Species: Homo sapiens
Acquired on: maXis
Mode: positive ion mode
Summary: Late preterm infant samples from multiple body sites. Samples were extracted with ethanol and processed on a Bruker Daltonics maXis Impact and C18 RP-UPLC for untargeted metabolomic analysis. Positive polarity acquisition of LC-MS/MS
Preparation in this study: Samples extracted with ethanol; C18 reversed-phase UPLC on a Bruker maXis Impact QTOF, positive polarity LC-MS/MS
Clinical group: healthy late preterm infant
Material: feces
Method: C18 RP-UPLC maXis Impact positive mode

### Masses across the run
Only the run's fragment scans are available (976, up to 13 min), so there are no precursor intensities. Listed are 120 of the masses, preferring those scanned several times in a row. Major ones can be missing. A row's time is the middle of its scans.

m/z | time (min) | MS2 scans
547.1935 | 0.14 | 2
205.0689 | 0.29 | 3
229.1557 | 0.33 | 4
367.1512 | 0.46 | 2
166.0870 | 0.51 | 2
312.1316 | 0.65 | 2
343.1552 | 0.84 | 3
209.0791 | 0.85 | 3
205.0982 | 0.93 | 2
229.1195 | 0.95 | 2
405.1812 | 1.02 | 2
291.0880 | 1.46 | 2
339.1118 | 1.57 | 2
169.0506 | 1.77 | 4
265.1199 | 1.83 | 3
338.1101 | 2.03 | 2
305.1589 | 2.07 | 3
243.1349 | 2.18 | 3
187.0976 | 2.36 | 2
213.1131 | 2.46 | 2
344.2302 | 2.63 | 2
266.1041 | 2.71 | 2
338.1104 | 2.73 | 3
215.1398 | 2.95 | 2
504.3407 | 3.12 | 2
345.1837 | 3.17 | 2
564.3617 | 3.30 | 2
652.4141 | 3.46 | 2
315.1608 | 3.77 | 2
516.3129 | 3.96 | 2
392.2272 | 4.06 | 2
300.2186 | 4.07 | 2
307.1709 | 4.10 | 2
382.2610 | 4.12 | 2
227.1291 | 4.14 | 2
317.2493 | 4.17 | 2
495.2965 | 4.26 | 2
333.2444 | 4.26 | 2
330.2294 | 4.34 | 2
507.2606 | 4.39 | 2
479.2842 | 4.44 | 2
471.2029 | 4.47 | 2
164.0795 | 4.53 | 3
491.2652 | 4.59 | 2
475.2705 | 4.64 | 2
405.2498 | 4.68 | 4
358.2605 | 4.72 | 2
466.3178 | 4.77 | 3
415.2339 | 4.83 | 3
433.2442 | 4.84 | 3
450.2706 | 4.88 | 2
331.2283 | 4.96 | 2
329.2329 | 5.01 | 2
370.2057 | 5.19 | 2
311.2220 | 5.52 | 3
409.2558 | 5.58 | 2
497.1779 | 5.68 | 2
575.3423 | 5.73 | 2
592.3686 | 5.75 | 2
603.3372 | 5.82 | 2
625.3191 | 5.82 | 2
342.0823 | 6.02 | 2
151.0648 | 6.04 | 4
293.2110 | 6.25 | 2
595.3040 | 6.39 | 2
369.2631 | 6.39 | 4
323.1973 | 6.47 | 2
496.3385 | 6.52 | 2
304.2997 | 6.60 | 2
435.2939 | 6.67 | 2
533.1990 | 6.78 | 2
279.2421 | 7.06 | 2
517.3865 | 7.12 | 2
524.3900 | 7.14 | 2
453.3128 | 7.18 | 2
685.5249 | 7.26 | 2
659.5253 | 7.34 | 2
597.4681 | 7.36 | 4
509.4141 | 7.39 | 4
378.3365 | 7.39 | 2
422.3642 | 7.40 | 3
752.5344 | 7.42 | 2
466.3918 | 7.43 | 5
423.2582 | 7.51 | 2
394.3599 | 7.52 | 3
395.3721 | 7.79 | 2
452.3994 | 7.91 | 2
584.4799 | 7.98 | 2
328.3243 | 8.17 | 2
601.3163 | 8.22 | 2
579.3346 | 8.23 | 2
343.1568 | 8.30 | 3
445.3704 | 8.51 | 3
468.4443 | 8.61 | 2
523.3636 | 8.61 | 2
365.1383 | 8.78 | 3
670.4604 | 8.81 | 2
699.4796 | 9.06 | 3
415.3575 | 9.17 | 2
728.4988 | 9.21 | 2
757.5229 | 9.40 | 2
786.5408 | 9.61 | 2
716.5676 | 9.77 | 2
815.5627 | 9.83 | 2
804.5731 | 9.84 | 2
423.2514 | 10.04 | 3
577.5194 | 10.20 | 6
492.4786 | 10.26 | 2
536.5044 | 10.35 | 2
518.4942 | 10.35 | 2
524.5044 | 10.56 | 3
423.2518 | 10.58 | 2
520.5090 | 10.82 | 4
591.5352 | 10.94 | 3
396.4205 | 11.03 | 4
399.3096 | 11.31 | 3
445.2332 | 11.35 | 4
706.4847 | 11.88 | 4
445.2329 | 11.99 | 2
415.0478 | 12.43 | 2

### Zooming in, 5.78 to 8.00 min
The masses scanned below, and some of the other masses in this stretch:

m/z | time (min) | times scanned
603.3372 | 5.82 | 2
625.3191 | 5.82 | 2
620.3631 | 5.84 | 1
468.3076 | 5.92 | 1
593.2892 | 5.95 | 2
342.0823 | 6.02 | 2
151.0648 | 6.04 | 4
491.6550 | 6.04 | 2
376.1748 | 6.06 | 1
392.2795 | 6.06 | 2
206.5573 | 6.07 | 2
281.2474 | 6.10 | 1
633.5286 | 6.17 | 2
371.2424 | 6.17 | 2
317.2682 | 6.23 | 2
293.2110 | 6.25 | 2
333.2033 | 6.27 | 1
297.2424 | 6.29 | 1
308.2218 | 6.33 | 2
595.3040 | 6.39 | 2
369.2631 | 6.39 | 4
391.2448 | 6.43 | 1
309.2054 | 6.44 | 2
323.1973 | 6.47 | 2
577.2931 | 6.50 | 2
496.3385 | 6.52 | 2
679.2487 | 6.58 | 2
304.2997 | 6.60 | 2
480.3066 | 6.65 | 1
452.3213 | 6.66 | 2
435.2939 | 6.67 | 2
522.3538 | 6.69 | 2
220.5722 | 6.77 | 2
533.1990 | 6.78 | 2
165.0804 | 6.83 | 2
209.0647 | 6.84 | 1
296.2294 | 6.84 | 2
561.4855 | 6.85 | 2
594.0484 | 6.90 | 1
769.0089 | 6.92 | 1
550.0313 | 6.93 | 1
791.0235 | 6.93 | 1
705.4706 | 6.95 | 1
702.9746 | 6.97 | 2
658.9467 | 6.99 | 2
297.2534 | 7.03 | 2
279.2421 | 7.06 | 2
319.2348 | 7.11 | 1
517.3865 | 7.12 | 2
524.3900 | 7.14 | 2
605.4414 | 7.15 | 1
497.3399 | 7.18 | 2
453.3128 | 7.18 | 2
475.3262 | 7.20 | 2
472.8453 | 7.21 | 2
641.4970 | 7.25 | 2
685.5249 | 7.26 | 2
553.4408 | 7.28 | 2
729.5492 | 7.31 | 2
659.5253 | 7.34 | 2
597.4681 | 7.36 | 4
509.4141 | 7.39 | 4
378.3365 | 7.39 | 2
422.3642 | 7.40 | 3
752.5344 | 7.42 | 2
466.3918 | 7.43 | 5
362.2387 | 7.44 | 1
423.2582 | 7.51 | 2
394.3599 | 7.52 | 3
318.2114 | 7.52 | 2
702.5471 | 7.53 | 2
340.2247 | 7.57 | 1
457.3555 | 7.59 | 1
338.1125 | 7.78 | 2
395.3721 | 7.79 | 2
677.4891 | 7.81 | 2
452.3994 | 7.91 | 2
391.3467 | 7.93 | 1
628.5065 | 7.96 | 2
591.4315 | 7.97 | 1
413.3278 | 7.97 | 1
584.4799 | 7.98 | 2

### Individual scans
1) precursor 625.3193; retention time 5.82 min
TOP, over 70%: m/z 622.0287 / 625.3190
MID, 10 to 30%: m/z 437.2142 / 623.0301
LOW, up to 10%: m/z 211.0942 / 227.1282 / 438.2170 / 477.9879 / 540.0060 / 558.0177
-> Best ion formula, uncertain: C30H50NaO12+. A better scan would help confirm this.

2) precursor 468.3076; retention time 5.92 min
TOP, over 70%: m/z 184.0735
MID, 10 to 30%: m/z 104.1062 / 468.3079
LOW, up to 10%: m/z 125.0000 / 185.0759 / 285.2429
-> Fragments are those of a lysophosphatidylcholine. Mass fits LPC 14:0, C22H46NO7P, as [M+H]+. The spectrum gives chain length, not branching or attachment site.
Peaks:
- 104.1062 C5H14NO+
- 125.0000 C2H6O4P+
- 184.0735 C5H15NO4P+
- 285.2429 C17H33O3+
- 468.3079 C22H47NO7P+ precursor

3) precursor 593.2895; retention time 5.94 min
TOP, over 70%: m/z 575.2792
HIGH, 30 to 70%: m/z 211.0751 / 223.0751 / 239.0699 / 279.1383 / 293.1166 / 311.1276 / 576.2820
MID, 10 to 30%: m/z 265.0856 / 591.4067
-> Best ion formula, uncertain: C38H41O6+. A better scan would help confirm this. (p = 0.65).
Peaks:
- 211.0751 C14H11O2+
- 223.0751 C15H11O2+
- 239.0699 C15H11O3+
- 265.0856 C17H13O3+
- 279.1383 C19H19O2+
- 293.1166 C19H17O3+
- 311.1276 C19H19O4+
- 575.2792 C38H39O5+ loss of H2O

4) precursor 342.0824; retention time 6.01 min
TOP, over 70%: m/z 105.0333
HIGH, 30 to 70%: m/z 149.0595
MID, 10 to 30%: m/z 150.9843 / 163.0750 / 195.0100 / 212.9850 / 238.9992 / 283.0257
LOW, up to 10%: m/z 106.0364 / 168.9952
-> Likely calcium adduct ion: CaC17H19N2OCl+. (p = 0.55)

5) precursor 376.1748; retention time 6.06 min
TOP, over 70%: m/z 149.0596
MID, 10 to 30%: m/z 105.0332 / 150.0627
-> C20H22O6, seen as [M+NH4]+; assigned to Triethylene glycol dibenzoate, O=C(OCCOCCOCCOC(=O)c1ccccc1)c1ccccc1. (p = 0.97).
Peaks:
- 105.0332 C7H5O+ benzoyl
- 149.0596 C9H9O2+ (piece *CCOC(=O)c1ccccc1)
Structure candidates for C20H22O6 [M+NH4]+, most likely first:
- 97% Triethylene glycol dibenzoate, O=C(OCCOCCOCCOC(=O)c1ccccc1)c1ccccc1
- 3% none of these

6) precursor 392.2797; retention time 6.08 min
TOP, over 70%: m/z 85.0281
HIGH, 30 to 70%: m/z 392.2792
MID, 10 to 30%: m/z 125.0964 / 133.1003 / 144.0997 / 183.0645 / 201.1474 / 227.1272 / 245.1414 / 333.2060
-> Best ion formula, uncertain: C23H38NO4+. (p = 0.53).
Peaks:
- 85.0281 C4H5O2+
- 125.0964 C8H13O+
- 133.1003 C10H13+
- 183.0645 C9H11O4+
- 201.1474 C11H21O3+
- 227.1272 C12H19O4+
- 333.2060 C20H29O4+ loss of C3H9N
- 392.2792 C23H38NO4+ precursor

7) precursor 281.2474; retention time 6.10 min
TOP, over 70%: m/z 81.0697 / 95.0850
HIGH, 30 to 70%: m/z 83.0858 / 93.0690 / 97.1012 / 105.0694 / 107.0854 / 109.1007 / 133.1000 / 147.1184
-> Composition C18H33O2+; not identified further. (p = 1.00).
Peaks:
- 81.0697 C6H9+
- 83.0858 C6H11+
- 93.0690 C7H9+
- 95.0850 C7H11+
- 97.1012 C7H13+
- 105.0694 C8H9+
- 107.0854 C8H11+
- 109.1007 C8H13+
- 133.1000 C10H13+
- 147.1184 C11H15+

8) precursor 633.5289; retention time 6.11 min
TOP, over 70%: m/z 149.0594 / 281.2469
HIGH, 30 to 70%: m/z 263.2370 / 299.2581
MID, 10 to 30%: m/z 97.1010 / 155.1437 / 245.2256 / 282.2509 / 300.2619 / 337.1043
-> Low-mass fragments fit 97.1010 C7H13+.

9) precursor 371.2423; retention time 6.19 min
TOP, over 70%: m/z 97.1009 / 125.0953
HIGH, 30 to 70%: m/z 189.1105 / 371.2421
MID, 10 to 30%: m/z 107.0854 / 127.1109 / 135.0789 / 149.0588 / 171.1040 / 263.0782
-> Best ion formula, uncertain: C20H35O6+. This ion alone may not settle the call. (p = 0.52).
Peaks:
- 97.1009 C7H13+
- 107.0854 C8H11+
- 125.0953 C8H13O+
- 127.1109 C8H15O+
- 149.0588 C9H9O2+
- 371.2421 C20H35O6+ precursor

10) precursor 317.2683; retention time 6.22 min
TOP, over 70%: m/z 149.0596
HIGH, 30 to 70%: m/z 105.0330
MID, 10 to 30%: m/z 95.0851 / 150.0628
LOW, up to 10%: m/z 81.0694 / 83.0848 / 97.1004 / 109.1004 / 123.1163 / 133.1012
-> Likely formula C18H36O4 ([M+H]+, ion C18H37O4+).

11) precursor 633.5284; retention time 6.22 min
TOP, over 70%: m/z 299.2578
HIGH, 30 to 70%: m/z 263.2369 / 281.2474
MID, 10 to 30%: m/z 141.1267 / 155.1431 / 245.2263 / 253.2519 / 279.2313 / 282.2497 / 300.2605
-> Composition C36H73O8+; not identified further. (p = 0.99). Likely class: Fatty Acyls.
Peaks:
- 141.1267 C9H17O+
- 155.1431 C10H19O+
- 245.2263 C18H29+
- 253.2519 C17H33O+
- 263.2369 C18H31O+
- 279.2313 C18H31O2+
- 281.2474 C18H33O2+
- 299.2578 C18H35O3+

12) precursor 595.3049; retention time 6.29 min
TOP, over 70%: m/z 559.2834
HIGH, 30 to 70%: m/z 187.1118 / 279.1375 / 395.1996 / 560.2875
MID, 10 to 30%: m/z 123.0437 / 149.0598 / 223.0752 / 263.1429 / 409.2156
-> Likely formula C38H42O6 ([M+H]+, ion C38H43O6+). (p = 0.76).
Peaks:
- 123.0437 C7H7O2+
- 149.0598 C9H9O2+
- 187.1118 C13H15O+
- 223.0752 C15H11O2+
- 263.1429 C19H19O+
- 279.1375 C19H19O2+
- 395.1996 C28H27O2+
- 409.2156 C29H29O2+
- 559.2834 C38H39O4+ loss of 2 H2O

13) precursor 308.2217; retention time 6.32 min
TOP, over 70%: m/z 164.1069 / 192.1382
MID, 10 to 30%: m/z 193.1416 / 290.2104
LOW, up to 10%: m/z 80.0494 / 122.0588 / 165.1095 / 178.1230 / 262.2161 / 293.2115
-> Composition C18H30NO3+; not identified further. (p = 1.00).
Peaks:
- 80.0494 C5H6N+
- 122.0588 C7H8NO+
- 164.1069 C10H14NO+
- 178.1230 C11H16NO+
- 192.1382 C12H18NO+
- 262.2161 C17H28NO+ loss of CH2O2
- 290.2104 C18H28NO2+ loss of H2O

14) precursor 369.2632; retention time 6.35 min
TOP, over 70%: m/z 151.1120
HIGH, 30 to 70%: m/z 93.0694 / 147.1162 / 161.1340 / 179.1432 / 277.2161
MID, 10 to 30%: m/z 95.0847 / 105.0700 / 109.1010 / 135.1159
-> Likely the lipid MG 18:3;O (C21H36O5, [M+H]+). (p = 0.70).
Peaks:
- 93.0694 C7H9+
- 95.0847 C7H11+
- 105.0700 C8H9+
- 109.1010 C8H13+
- 135.1159 C10H15+
- 147.1162 C11H15+
- 151.1120 C10H15O+
- 161.1340 C12H17+
- 179.1432 C12H19O+
- 277.2161 C18H29O2+ loss of C3H8O3

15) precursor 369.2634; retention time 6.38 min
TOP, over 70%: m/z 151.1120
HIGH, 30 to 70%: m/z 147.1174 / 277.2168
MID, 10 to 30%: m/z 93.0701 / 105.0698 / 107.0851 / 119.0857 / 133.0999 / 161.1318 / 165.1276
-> Likely the lipid MG 18:3;O (C21H36O5, [M+H]+). (p = 0.71).
Peaks:
- 93.0701 C7H9+
- 105.0698 C8H9+
- 107.0851 C8H11+
- 119.0857 C9H11+
- 147.1174 C11H15+
- 151.1120 C10H15O+
- 161.1318 C12H17+
- 165.1276 C11H17O+
- 277.2168 C18H29O2+ loss of C3H8O3

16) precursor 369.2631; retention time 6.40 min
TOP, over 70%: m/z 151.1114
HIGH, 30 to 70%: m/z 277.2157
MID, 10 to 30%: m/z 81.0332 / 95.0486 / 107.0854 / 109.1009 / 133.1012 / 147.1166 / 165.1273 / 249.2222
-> Likely the lipid MG 18:3;O (C21H36O5, [M+H]+). (p = 0.73).
Peaks:
- 81.0332 C5H5O+
- 95.0486 C6H7O+
- 107.0854 C8H11+
- 109.1009 C8H13+
- 133.1012 C10H13+
- 147.1166 C11H15+
- 151.1114 C10H15O+
- 165.1273 C11H17O+
- 249.2222 C17H29O+
- 277.2157 C18H29O2+ loss of C3H8O3

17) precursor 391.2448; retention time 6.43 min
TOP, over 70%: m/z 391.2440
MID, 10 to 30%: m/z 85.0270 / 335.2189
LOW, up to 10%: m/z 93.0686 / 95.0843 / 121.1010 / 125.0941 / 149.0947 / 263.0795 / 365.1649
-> Elutes with scan 14, and the two masses fit one molecule, C21H36O5, as [M+H]+ there and [M+Na]+ here. Tentatively the lipid MG 18:3;O (C21H36O5, [M+Na]+). This ion alone may not settle the call. (p = 0.64).
Peaks:
- 121.1010 C9H13+
- 125.0941 C6H14NaO+
- 149.0947 C8H14NaO+
- 335.2189 C18H32NaO4+ loss of C3H4O
- 391.2440 C21H36NaO5+ precursor

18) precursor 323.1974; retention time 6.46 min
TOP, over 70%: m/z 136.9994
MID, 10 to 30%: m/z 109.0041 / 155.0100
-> Likely butyl 3-dibutoxyphosphorylpropanoate, CCCCOC(=O)CCP(=O)(OCCCC)OCCCC (C15H31O5P, [M+H]+). (p = 0.72).
Peaks:
- 109.0041 C2H6O3P+
- 136.9994 C3H6O4P+
- 155.0100 C3H8O5P+
Structure candidates for C15H31O5P [M+H]+, most likely first:
- 72% butyl 3-dibutoxyphosphorylpropanoate, CCCCOC(=O)CCP(=O)(OCCCC)OCCCC
- 28% none of these

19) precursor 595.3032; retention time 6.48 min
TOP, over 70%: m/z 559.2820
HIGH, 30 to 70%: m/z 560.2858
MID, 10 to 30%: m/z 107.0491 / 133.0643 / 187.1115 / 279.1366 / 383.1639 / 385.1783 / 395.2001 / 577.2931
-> Likely formula C38H42O6 ([M+H]+, ion C38H43O6+). (p = 0.76).
Peaks:
- 107.0491 C7H7O+
- 133.0643 C9H9O+
- 187.1115 C13H15O+
- 279.1366 C19H19O2+
- 383.1639 C26H23O3+
- 385.1783 C26H25O3+
- 395.2001 C28H27O2+
- 559.2820 C38H39O4+ loss of 2 H2O
- 577.2931 C38H41O5+ loss of H2O

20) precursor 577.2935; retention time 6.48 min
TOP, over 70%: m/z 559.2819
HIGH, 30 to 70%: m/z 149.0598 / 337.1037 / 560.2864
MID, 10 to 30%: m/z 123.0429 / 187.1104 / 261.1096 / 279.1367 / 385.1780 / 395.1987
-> Best ion formula, uncertain: C38H41O5+. This ion alone may not settle the call. (p = 0.56).
Peaks:
- 123.0429 C7H7O2+
- 149.0598 C9H9O2+
- 187.1104 C13H15O+
- 279.1367 C19H19O2+
- 385.1780 C26H25O3+
- 395.1987 C28H27O2+
- 559.2819 C38H39O4+ loss of H2O

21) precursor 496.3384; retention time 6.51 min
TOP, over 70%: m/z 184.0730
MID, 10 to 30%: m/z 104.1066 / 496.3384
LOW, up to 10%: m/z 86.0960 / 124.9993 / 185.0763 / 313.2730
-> C24H50NO7P, seen as [M+H]+: LPC 16:0.
Peaks:
- 86.0960 C5H12N+
- 104.1066 C5H14NO+
- 124.9993 C2H6O4P+
- 184.0730 C5H15NO4P+
- 313.2730 C19H37O3+
- 496.3384 C24H51NO7P+ precursor

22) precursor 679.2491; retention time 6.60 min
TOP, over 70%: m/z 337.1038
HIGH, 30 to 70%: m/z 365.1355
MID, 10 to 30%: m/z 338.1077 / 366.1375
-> Best ion formula, uncertain: C38H40NaO10+. This ion alone may not settle the call. (p = 0.55)

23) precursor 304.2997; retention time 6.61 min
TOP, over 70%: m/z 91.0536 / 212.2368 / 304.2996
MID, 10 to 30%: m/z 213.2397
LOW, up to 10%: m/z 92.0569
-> [M]+ of C21H38N: Benzododecinium, CCCCCCCCCCCC[N+](C)(C)Cc1ccccc1, or an isomer much like it. (p = 0.97). Likely class: Benzene and substituted derivatives.
Peaks:
- 91.0536 C7H7+
- 212.2368 C14H30N+ loss of C7H8
- 304.2996 C21H38N+ precursor

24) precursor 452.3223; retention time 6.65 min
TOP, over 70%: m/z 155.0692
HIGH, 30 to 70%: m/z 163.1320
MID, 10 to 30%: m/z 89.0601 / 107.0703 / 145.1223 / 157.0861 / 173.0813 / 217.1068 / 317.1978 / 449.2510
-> Tentatively Bis[2-(2-butoxyethoxy)ethyl] hexandioate, CCCCOCCOCCOC(=O)CCCCC(=O)OCCOCCOCCCC (C22H42O8, [M+NH4]+). (p = 0.66).
Peaks:
- 89.0601 C4H9O2+
- 107.0703 C4H11O3+
- 145.1223 C8H17O2+
- 155.0692 C8H11O3+
- 157.0861 C8H13O3+
- 163.1320 C8H19O3+
- 173.0813 C8H13O4+
- 217.1068 C10H17O5+
Structure candidates for C22H42O8 [M+NH4]+, most likely first:
- 66% Bis[2-(2-butoxyethoxy)ethyl] hexandioate, CCCCOCCOCCOC(=O)CCCCC(=O)OCCOCCOCCCC
- 5% bis[2-[2-(2-methylpropoxy)ethoxy]ethyl] hexanedioate, CC(C)COCCOCCOC(=O)CCCCC(=O)OCCOCCOCC(C)C
- 29% none of these

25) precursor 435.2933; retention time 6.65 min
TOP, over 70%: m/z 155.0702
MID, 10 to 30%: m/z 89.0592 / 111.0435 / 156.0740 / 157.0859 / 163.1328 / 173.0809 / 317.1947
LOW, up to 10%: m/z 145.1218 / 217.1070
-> Elutes with scan 24, and the two masses fit one molecule, C22H42O8, as [M+NH4]+ there and [M+H]+ here. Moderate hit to Bis[2-(2-butoxyethoxy)ethyl] hexandioate, CCCCOCCOCCOC(=O)CCCCC(=O)OCCOCCOCCCC; C22H42O8 as [M+H]+. The formula is firmer than the structure.
Peaks:
- 89.0592 C4H9O2+
- 111.0435 C6H7O2+
- 145.1218 C8H17O2+
- 155.0702 C8H11O3+
- 157.0859 C8H13O3+
- 163.1328 C8H19O3+
- 173.0809 C8H13O4+
- 217.1070 C10H17O5+
- 317.1947 C16H29O6+

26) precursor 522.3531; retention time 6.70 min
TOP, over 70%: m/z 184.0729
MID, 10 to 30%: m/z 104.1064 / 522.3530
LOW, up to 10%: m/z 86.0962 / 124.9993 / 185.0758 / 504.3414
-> Composition C26H53NO7P+; not identified further. (p = 1.00).
Peaks:
- 86.0962 C5H12N+
- 104.1064 C5H14NO+
- 124.9993 C2H6O4P+
- 184.0729 C5H15NO4P+
- 504.3414 C26H51NO6P+ loss of H2O
- 522.3530 C26H53NO7P+ precursor

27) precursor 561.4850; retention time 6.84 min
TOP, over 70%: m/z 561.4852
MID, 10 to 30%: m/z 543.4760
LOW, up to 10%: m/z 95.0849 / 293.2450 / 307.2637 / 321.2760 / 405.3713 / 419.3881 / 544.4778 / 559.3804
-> Composition C36H65O4+; not identified further. (p = 1.00).
Peaks:
- 95.0849 C7H11+
- 307.2637 C20H35O2+
- 405.3713 C27H49O2+
- 419.3881 C28H51O2+
- 543.4760 C36H63O3+ loss of H2O
- 561.4852 C36H65O4+ precursor

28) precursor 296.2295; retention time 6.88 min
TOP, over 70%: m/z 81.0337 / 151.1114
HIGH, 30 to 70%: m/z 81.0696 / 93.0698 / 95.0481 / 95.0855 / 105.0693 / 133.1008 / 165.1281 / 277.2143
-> Best ion formula, uncertain: C18H31O3+. What was isolated is the M+1 isotope of that ion. (p = 0.68)

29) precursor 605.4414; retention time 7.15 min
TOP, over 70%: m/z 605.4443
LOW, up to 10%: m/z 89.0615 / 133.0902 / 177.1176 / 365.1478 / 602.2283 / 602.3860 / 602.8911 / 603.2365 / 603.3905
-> Low-mass fragments fit 89.0615 C4H9O2+. Often a marker: 89.0615 (polyethylene glycol unit); isomers are possible.

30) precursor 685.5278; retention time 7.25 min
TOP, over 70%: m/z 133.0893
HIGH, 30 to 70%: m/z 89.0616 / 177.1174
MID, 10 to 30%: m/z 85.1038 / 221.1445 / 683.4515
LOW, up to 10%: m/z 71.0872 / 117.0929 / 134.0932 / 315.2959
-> Low-mass fragments fit 117.0929 C6H13O2+, 71.0872 C5H11+.

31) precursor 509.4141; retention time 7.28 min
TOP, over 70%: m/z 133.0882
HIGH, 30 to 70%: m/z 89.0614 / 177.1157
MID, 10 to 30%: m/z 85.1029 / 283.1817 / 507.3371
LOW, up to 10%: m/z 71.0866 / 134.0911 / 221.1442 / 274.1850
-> Low-mass fragments fit 89.0614 C4H9O2+, 85.1029 C6H13+, 71.0866 C5H11+. Often a marker: 89.0614 (polyethylene glycol unit); isomers are possible.

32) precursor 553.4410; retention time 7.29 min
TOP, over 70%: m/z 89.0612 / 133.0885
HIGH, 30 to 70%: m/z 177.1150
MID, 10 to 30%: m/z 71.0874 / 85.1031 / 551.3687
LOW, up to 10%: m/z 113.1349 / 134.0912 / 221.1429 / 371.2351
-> Low-mass fragments fit 89.0612 C4H9O2+. Often a marker: 89.0612 (polyethylene glycol unit); isomers are possible.

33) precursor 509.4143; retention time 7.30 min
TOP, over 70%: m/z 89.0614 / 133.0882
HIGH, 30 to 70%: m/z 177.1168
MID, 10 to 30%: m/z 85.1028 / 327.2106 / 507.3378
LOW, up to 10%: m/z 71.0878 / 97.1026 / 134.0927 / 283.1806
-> Low-mass fragments fit 97.1026 C7H13+, 89.0614 C4H9O2+, 85.1028 C6H13+. Often a marker: 89.0614 (polyethylene glycol unit); isomers are possible.

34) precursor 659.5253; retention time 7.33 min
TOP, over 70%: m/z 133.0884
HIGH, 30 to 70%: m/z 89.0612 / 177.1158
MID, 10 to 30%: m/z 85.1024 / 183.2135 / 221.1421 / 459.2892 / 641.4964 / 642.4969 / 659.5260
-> Best ion formula, uncertain: C39H72NaO6+. This spectrum alone may not be enough to confirm it. Some main peaks are unassigned, so the spectrum may be mixed.

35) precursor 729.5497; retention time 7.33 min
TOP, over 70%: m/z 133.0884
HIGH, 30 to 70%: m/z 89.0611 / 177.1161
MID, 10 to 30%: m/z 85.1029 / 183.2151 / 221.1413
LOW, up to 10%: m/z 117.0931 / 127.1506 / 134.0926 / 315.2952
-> Low-mass fragments fit 89.0611 C4H9O2+, 85.1029 C6H13+. Often a marker: 89.0611 (polyethylene glycol unit); isomers are possible.

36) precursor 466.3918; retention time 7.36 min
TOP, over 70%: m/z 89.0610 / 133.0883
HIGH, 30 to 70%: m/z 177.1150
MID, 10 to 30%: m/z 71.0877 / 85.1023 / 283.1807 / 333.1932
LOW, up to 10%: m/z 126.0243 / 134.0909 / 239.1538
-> Low-mass fragments fit 89.0610 C4H9O2+, 85.1023 C6H13+. Often a marker: 89.0610 (polyethylene glycol unit); isomers are possible.

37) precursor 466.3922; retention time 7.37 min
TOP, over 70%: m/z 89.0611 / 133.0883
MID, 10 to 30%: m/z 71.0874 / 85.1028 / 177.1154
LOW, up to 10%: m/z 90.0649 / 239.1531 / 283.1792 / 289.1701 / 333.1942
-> Low-mass fragments fit 89.0611 C4H9O2+, 85.1028 C6H13+. Often a marker: 89.0611 (polyethylene glycol unit); isomers are possible.

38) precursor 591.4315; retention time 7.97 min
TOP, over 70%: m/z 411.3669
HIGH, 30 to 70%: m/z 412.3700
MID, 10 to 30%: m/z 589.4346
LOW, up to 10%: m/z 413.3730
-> Likely formula C35H58O7 ([M+H]+, ion C35H59O7+). (p = 0.95).
Peaks:
- 411.3669 C29H47O+
Structure candidates for C35H58O7 [M+H]+, most likely first:
- 47% CCC(CCC(C)C1CCC2C3C(=O)C=C4CC(OC5OC(CO)C(O)C(O)C5O)CCC4(C)C3CCC12C)C(C)C
- 53% none of these

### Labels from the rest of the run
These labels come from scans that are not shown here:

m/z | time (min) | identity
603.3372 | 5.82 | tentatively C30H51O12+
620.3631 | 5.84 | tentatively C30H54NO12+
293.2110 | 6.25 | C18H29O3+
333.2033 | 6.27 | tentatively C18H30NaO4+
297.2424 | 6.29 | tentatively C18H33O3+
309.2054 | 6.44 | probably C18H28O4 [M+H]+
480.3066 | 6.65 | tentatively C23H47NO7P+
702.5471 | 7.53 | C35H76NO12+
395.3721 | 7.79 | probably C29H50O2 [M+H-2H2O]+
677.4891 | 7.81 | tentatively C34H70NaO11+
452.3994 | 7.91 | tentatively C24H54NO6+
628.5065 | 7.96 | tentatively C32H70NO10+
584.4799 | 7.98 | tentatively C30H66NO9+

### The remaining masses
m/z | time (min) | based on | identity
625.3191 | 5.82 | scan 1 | tentatively C30H50NaO12+
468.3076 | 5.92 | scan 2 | LPC 14:0, C22H46NO7P [M+H]+
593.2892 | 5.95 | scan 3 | tentatively C38H41O6+
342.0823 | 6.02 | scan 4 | probably a calcium adduct ion
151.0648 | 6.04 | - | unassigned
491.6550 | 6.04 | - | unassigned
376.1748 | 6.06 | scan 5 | Triethylene glycol dibenzoate, C20H22O6 [M+NH4]+, usually a lab contaminant
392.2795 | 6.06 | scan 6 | tentatively C23H38NO4+
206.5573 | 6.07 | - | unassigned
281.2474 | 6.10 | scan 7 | C18H33O2+
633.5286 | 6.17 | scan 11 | C36H73O8+
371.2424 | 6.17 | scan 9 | tentatively C20H35O6+
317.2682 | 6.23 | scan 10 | probably C18H36O4 [M+H]+
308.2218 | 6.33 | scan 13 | C18H30NO3+
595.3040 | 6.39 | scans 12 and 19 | probably C38H42O6 [M+H]+
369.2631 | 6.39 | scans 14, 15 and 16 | likely MG 18:3;O, C21H36O5 [M+H]+
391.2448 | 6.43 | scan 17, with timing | probably [M+Na]+ of the molecule that gives 369.2631 (likely MG 18:3;O)
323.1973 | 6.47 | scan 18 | likely butyl 3-dibutoxyphosphorylpropanoate, C15H31O5P [M+H]+, usually a lab contaminant
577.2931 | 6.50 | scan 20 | tentatively C38H41O5+
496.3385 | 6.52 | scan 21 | putatively LPC 16:0, C24H50NO7P [M+H]+
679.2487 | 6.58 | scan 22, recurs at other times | tentatively C38H40NaO10+ (perhaps background, or a peak's tail)
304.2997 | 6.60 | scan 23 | Benzododecinium or an isomer, C21H38N [M]+, usually a lab contaminant
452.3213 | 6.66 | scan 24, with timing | probably [M+NH4]+ of the molecule that gives 435.2939 (tentatively Bis[2-(2-butoxyethoxy)ethyl] hexandioate or an isomer), usually a lab contaminant
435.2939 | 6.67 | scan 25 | tentatively Bis[2-(2-butoxyethoxy)ethyl] hexandioate or an isomer, C22H42O8 [M+H]+, usually a lab contaminant
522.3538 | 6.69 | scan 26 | C26H53NO7P+
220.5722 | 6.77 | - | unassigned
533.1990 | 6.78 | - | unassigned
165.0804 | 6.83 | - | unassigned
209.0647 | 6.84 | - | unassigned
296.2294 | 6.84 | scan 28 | perhaps an isotope peak of C18H31O3+
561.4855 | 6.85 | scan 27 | C36H65O4+
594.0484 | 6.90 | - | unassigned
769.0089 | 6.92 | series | likely an ethoxylated polymer, one of a series with steps of C2H4O
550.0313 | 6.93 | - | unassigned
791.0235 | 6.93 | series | likely an ethoxylated polymer, one of a series with steps of C2H4O
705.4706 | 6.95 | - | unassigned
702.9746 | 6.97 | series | likely an ethoxylated polymer, one of a series with steps of C2H4O
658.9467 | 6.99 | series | likely an ethoxylated polymer, one of a series with steps of C2H4O
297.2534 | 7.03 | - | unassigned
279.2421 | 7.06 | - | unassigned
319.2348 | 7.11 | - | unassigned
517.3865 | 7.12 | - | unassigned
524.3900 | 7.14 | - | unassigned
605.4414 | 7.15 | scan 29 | unassigned
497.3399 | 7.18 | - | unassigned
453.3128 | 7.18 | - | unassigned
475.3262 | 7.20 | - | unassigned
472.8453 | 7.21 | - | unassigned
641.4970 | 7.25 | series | likely an ethoxylated polymer, one of a series with steps of C2H4O
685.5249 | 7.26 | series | likely an ethoxylated polymer, one of a series with steps of C2H4O
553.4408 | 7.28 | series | likely an ethoxylated polymer, one of a series with steps of C2H4O
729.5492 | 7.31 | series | likely an ethoxylated polymer, one of a series with steps of C2H4O
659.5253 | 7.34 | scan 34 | tentatively C39H72NaO6+ (the spectrum may be mixed)
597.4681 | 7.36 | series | likely an ethoxylated polymer, one of a series with steps of C2H4O
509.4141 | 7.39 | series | likely an ethoxylated polymer, one of a series with steps of C2H4O
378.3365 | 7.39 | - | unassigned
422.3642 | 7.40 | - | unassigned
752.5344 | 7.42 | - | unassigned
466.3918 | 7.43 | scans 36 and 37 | unassigned
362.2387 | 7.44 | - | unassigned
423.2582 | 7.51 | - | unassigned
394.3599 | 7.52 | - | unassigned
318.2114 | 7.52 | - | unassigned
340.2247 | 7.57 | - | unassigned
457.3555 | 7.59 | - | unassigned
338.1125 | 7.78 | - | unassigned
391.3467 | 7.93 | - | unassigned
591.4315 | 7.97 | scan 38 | probably C35H58O7 [M+H]+
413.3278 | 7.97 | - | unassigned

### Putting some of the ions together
- At 6.39 min, 2 masses probably come from one molecule, likely MG 18:3;O (C21H36O5): 369.2631 [M+H]+ and 391.2448 [M+Na]+.
- At 6.67 min, 2 masses probably come from one molecule, tentatively Bis[2-(2-butoxyethoxy)ethyl] hexandioate or an isomer (C22H42O8), usually a lab contaminant: 435.2939 [M+H]+ and 452.3213 [M+NH4]+.